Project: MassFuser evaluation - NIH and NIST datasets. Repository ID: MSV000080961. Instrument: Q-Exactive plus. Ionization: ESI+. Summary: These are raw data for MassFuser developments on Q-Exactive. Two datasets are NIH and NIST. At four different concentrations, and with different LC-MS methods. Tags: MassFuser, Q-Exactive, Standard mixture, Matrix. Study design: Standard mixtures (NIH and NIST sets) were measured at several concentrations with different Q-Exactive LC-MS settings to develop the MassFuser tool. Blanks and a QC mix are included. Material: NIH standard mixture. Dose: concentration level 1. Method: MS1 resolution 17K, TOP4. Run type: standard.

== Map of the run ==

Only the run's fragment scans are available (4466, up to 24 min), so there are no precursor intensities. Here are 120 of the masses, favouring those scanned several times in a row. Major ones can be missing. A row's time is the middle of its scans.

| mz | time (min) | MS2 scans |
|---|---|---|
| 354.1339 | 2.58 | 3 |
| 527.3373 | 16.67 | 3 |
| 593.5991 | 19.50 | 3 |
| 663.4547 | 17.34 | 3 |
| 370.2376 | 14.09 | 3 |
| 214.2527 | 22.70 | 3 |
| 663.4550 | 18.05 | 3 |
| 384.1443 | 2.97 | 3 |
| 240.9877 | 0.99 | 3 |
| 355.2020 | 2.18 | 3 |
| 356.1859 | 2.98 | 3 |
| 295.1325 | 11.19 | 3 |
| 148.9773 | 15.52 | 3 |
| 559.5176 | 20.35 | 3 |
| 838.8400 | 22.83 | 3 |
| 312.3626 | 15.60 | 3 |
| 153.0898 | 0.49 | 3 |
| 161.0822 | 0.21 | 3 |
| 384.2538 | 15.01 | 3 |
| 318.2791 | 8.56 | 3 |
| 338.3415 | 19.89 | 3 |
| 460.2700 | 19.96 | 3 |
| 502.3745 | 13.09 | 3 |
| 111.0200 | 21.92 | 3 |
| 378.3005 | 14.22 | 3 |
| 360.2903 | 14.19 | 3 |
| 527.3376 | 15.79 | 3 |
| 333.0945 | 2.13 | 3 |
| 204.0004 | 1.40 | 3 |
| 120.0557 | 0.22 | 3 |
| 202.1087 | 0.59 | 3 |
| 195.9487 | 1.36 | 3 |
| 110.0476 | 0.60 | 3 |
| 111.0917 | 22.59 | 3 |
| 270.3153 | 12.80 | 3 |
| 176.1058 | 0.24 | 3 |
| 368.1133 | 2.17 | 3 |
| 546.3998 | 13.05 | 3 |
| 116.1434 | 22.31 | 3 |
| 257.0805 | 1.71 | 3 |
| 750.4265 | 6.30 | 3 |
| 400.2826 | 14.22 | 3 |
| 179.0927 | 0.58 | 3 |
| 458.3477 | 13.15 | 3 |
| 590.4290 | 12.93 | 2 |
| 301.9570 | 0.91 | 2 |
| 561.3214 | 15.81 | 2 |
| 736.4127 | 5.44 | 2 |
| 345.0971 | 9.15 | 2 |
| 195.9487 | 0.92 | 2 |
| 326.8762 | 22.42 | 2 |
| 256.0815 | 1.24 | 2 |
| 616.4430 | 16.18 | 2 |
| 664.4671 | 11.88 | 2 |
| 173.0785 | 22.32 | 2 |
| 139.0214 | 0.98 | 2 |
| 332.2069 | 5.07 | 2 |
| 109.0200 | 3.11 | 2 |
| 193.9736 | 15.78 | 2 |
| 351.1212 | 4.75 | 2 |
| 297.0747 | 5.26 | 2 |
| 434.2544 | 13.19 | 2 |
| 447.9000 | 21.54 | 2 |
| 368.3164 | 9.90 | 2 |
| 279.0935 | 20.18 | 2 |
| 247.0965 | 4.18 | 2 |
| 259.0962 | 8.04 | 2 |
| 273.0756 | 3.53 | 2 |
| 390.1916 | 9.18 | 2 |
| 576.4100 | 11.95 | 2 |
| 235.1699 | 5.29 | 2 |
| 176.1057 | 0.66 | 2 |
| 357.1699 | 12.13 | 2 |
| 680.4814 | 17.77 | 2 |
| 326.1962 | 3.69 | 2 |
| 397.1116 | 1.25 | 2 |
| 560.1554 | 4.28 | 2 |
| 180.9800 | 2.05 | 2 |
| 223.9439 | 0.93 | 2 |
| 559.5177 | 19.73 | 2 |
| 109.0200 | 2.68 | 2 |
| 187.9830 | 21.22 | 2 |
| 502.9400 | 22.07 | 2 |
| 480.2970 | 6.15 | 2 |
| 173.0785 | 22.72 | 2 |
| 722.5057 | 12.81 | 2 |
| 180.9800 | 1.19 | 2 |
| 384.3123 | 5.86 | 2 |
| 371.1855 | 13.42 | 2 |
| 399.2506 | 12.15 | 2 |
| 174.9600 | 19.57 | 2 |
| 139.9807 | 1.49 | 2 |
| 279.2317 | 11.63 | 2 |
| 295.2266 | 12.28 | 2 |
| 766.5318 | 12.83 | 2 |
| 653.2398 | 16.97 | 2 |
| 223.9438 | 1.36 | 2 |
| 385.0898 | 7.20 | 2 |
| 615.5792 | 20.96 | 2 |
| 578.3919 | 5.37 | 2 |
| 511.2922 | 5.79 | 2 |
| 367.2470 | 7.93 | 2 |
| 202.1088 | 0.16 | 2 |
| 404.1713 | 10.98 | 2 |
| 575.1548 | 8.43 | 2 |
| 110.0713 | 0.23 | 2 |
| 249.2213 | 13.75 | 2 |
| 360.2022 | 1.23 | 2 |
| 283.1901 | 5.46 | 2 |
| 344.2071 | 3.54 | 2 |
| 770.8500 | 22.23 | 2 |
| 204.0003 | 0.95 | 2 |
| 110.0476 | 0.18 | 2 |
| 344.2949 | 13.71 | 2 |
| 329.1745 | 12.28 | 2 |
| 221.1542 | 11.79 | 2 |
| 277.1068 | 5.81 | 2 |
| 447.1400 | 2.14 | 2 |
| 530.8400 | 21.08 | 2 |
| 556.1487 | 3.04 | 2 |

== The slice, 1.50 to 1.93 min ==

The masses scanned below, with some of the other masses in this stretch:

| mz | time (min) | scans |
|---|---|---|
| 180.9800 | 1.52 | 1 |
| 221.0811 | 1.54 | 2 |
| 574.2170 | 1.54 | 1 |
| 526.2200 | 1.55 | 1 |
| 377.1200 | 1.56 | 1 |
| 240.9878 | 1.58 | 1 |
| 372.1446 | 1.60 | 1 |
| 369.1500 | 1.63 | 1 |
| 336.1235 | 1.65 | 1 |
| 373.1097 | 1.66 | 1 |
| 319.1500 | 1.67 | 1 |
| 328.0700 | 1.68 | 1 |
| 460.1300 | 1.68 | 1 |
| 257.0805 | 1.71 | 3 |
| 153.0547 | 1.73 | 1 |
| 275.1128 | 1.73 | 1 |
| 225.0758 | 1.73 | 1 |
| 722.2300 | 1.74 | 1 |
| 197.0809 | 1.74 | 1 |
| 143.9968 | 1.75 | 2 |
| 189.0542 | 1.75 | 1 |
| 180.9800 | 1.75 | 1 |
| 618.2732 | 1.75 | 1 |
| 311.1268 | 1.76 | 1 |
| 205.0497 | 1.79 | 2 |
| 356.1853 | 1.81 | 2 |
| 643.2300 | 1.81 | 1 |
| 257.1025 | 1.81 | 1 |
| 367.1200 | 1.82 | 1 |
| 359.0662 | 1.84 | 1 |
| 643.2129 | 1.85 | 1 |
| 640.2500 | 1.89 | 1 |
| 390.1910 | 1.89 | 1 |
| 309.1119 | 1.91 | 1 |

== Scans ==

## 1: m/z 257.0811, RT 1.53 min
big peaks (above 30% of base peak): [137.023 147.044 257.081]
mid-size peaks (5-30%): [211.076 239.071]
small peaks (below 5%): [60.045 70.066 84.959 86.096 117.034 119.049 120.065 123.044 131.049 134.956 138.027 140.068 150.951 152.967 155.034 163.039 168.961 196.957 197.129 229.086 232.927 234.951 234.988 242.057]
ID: C15H12O4, seen as [M+H]+. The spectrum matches isoliquiritigenin, O=C(C=Cc1ccc(O)cc1)c1ccc(O)cc1O (MSI level 2). The isomer Liquiritigenin (O=C1CC(c2ccc(O)cc2)Oc2cc(O)ccc21) fits about as well.
Annotated peaks: 257.081: precursor | 239.071: C15H11O3+ | 211.076: C14H11O2+ | 163.039: C9H7O3+ | 155.034: C7H7O4+ | 147.044: C9H7O2+ | 137.023: C7H5O3+ | 123.044: C7H7O2+ | 119.049: C8H7O+ | 117.034: C8H5O+

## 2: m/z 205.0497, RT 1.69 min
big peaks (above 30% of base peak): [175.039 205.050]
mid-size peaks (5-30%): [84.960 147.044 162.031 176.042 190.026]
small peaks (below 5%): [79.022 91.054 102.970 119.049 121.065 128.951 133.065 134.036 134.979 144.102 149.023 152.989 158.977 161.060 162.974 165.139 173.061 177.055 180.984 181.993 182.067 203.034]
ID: The ion is C11H9O4+.
Annotated peaks: 205.050: precursor | 175.039: C10H7O3+ | 147.044: C9H7O2+
Structure candidates for C11H8O4 [M+H]+, most likely first: 7-methoxy-2-oxo-2H-chromene-8-carbaldehyde, COc1ccc2ccc(=O)oc2c1C=O: 0.11 | something else: 0.89

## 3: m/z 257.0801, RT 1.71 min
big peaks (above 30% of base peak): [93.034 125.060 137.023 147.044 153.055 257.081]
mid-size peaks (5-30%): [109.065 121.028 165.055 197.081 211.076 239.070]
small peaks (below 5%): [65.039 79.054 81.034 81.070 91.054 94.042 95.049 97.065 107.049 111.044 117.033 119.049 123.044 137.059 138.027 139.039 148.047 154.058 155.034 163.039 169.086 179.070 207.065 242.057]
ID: Tentative composition C15H13O4+. This scan alone may not settle the call.
Annotated peaks: 257.081: precursor | 239.070: C15H11O3+ | 211.076: C14H11O2+ | 165.055: C9H9O3+ | 163.039: C9H7O3+ | 153.055: C8H9O3+ | 147.044: C9H7O2+ | 137.023: C7H5O3+ | 125.060: C7H9O2+ | 121.028: C7H5O2+ | 119.049: C8H7O+ | 109.065: C7H9O+ | 93.034: C6H5O+ | 79.054: C6H7+ | 65.039: C5H5+

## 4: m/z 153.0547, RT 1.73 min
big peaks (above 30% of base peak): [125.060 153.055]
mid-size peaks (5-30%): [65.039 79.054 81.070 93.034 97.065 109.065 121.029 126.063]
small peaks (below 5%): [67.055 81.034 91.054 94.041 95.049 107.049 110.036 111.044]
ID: The ion is C8H9O3+.
Annotated peaks: 153.055: precursor | 125.060: C7H9O2+ | 121.029: C7H5O2+ | 111.044: C6H7O2+ | 109.065: C7H9O+ | 97.065: C6H9O+ | 93.034: C6H5O+ | 81.070: C6H9+ | 79.054: C6H7+ | 65.039: C5H5+

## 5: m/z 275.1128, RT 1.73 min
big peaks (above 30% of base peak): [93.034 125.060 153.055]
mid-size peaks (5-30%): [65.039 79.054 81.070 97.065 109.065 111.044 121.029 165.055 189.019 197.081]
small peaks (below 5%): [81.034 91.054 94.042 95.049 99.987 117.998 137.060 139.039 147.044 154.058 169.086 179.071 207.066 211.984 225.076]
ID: Ion C12H19O7+, likely [M+H]+ of C12H18O7; structure open.
Annotated peaks: 197.081: C10H13O4+ | 169.086: C9H13O3+ | 165.055: C9H9O3+ | 153.055: C8H9O3+ | 137.060: C8H9O2+ | 125.060: C7H9O2+ | 121.029: C7H5O2+ | 111.044: C6H7O2+ | 109.065: C7H9O+ | 97.065: C6H9O+ | 93.034: C6H5O+ | 81.070: C6H9+ | 79.054: C6H7+ | 65.039: C5H5+
Structure candidates for C12H18O7 [M+H]+, most likely first: COC(=O)C1=CC(O)C(O)C(OC(C)C(=O)OC)C1 (in silico): 0.14 | something else: 0.86

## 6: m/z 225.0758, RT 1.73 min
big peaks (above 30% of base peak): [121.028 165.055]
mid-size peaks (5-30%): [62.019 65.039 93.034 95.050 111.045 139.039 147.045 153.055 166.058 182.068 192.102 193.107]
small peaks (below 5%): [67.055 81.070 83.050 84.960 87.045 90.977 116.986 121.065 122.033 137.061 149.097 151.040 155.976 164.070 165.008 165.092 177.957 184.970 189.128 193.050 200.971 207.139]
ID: The ion is C11H13O5+.
Annotated peaks: 165.055: C9H9O3+ | 153.055: C8H9O3+ | 151.040: C8H7O3+ | 147.045: C9H7O2+ | 139.039: C7H7O3+ | 137.061: C8H9O2+ | 121.028: C7H5O2+ | 111.045: C6H7O2+ | 95.050: C6H7O+ | 93.034: C6H5O+ | 83.050: C5H7O+ | 65.039: C5H5+

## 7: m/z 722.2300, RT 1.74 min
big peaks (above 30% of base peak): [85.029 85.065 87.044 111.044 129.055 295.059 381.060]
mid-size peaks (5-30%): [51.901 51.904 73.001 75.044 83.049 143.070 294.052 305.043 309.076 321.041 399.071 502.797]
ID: Ranked ion formulas (unconfirmed): C33H40NO17+, score 0.77. The first would be C33H36O17 as [M+NH4]+. If C33H40NO17+: fragments: 399.071 C20H15O9+, 381.060 C20H13O8+, 309.076 C18H13O5+, 295.059 C17H11O5+, 143.070 C7H11O3+, 129.055 C6H9O3+, 111.044 C6H7O2+, 87.044 C4H7O2+, 85.065 C5H9O+, 85.029 C4H5O2+, 83.049 C5H7O+, 75.044 C3H7O2+.

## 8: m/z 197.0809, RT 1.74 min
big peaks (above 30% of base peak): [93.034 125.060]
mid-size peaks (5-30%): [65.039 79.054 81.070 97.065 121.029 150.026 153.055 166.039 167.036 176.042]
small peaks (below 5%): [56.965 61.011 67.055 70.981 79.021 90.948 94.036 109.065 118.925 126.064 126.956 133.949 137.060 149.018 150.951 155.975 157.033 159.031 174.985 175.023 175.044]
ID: The ion is C10H13O4+.
Annotated peaks: 153.055: C8H9O3+ | 125.060: C7H9O2+ | 121.029: C7H5O2+ | 109.065: C7H9O+ | 97.065: C6H9O+ | 93.034: C6H5O+ | 81.070: C6H9+ | 79.054: C6H7+ | 65.039: C5H5+

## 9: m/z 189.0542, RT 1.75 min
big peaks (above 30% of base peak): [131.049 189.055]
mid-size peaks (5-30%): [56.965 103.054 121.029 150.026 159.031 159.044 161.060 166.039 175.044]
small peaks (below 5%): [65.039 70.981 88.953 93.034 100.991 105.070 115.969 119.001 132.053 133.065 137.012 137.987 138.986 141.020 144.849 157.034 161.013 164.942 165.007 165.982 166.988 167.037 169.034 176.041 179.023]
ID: The ion is C11H9O3+.
Annotated peaks: 189.055: precursor | 161.060: C10H9O2+ | 159.044: C10H7O2+ | 131.049: C9H7O+ | 121.029: C7H5O2+ | 103.054: C8H7+

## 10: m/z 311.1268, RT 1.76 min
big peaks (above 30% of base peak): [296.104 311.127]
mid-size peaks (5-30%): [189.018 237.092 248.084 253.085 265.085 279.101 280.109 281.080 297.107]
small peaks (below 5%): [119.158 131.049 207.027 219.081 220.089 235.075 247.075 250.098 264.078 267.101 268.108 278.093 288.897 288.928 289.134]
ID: Ion C19H19O4+, likely [M+H]+ of C19H18O4; structure open.
Annotated peaks: 311.127: precursor | 296.104: C18H16O4+• | 281.080: C17H13O4+ | 280.109: C18H16O3+• | 279.101: C18H15O3+ | 265.085: C17H13O3+ | 253.085: C16H13O3+ | 237.092: C16H13O2+

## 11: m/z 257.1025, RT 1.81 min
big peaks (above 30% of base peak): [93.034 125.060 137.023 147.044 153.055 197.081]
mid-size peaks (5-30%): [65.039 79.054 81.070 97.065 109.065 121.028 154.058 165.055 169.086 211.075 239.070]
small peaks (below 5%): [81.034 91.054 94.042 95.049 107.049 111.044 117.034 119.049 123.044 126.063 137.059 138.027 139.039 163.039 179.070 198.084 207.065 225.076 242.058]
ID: Comes out with scan 5, and together they fit one molecule, C12H18O7, as [M+H]+ there and [M+H-H2O]+ here. So this ion is probably C12H17O6+.
Annotated peaks: 197.081: C10H13O4+ | 179.070: C10H11O3+ | 169.086: C9H13O3+ | 165.055: C9H9O3+ | 153.055: C8H9O3+ | 147.044: C9H7O2+ | 137.023: C7H5O3+ | 125.060: C7H9O2+ | 121.028: C7H5O2+ | 111.044: C6H7O2+ | 109.065: C7H9O+ | 97.065: C6H9O+ | 93.034: C6H5O+ | 81.070: C6H9+ | 79.054: C6H7+ | 65.039: C5H5+

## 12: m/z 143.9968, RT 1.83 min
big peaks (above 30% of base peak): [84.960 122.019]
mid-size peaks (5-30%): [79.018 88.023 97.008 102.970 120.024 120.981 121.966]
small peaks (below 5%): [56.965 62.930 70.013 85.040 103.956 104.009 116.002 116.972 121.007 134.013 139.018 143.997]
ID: Reads as inorganic or metal-containing ion. This scan alone may not settle the call.

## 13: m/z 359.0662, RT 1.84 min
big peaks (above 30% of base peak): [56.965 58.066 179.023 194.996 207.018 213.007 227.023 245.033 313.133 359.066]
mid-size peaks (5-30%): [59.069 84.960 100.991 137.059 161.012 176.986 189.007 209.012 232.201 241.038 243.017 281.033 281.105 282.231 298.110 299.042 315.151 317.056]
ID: Precursor loses C2H2O to 317.056, C5H8O4 to 227.023. Fragments with one fitting formula: 58.066 C3H8N+. Ranked ion formulas (unconfirmed): C12H15N4O7S+, score 0.27.

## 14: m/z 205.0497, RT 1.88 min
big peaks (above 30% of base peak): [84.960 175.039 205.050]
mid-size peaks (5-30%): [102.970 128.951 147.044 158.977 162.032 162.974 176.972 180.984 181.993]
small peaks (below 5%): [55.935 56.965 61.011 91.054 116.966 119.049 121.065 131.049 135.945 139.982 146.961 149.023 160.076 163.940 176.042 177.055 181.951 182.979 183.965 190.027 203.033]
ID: The ion is C11H9O4+. This scan alone may not settle the call.

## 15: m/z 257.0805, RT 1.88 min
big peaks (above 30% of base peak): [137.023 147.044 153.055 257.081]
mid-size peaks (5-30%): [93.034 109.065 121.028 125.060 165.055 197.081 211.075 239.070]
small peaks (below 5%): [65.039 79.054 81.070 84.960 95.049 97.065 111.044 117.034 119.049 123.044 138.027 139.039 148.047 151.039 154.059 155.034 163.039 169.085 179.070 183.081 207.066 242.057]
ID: Tentatively isoliquiritigenin, O=C(C=Cc1ccc(O)cc1)c1ccc(O)cc1O or a related isomer (C15H12O4, [M+H]+). This scan alone may not settle the call.
Annotated peaks: 257.081: precursor | 239.070: C15H11O3+ | 211.075: C14H11O2+ | 165.055: C9H9O3+ | 163.039: C9H7O3+ | 153.055: C8H9O3+ | 151.039: C8H7O3+ | 147.044: C9H7O2+ | 137.023: C7H5O3+ | 125.060: C7H9O2+ | 123.044: C7H7O2+ | 121.028: C7H5O2+ | 119.049: C8H7O+ | 109.065: C7H9O+ | 95.049: C6H7O+ | 93.034: C6H5O+ | 79.054: C6H7+
Structure candidates for C15H12O4 [M+H]+, most likely first: isoliquiritigenin, O=C(C=Cc1ccc(O)cc1)c1ccc(O)cc1O: 0.31 | O=C1C(=C2C=CC(O)=CC2)COc2cc(O)ccc21: 0.07 | Liquiritigenin, O=C1CC(c2ccc(O)cc2)Oc2cc(O)ccc21: 0.07 | something else: 0.55

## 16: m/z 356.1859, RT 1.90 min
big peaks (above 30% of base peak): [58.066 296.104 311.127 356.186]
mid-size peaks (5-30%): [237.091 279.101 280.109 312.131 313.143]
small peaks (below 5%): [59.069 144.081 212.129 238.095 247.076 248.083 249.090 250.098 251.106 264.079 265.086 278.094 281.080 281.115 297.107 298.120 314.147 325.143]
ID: Tentatively Menisperine, COc1ccc2c(c1O)-c1c(OC)c(OC)cc3c1C(C2)[N+](C)(C)CC3 or a related isomer (C21H26NO4, [M]+).
Annotated peaks: 356.186: precursor | 313.143: C19H21O4+ | 311.127: C19H19O4+ | 296.104: C18H16O4+• | 280.109: C18H16O3+• | 279.101: C18H15O3+ | 237.091: C16H13O2+ | 144.081: C10H10N+ | 58.066: C3H8N+

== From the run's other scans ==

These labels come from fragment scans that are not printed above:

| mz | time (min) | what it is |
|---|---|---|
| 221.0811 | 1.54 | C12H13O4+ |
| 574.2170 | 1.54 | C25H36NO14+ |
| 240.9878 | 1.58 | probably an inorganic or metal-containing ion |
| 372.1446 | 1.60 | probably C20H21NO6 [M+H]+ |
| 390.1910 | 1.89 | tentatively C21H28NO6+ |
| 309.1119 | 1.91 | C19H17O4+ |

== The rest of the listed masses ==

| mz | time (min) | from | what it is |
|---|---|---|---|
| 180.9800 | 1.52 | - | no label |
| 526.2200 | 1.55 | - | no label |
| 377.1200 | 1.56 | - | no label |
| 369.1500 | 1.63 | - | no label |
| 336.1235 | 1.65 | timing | probably [M+H-2H2O]+ of the molecule that gives 372.1446 (C20H21NO6) |
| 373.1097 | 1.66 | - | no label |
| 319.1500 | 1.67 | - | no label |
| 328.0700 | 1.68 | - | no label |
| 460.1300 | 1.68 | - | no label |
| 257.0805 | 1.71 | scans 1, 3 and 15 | putatively isoliquiritigenin or an isomer, C15H12O4 [M+H]+ |
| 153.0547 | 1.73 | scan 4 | C8H9O3+ |
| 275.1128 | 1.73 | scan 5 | probably C12H18O7 [M+H]+ |
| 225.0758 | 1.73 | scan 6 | C11H13O5+ |
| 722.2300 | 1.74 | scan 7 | no label |
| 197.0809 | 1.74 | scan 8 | C10H13O4+ |
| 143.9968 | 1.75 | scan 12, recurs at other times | probably an inorganic or metal-containing ion (perhaps background, or a peak's tail) |
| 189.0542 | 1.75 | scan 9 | C11H9O3+ |
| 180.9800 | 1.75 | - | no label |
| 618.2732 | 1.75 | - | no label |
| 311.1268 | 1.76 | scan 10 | probably C19H18O4 [M+H]+ |
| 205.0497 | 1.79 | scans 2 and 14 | C11H9O4+ |
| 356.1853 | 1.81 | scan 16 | tentatively Menisperine or an isomer, C21H26NO4 [M]+ |
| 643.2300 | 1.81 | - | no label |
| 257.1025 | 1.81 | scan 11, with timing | probably [M+H-H2O]+ of the molecule that gives 275.1128 (C12H18O7) |
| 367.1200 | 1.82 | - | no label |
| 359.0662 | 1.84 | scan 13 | no label |
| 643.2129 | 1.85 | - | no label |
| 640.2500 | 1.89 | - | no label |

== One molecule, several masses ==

- At 1.60 min, 2 masses probably come from one molecule, C20H21NO6: 372.1446 [M+H]+ and 336.1235 [M+H-2H2O]+.
- At 1.73 min, 2 masses probably come from one molecule, C12H18O7: 275.1128 [M+H]+ and 257.1025 [M+H-H2O]+.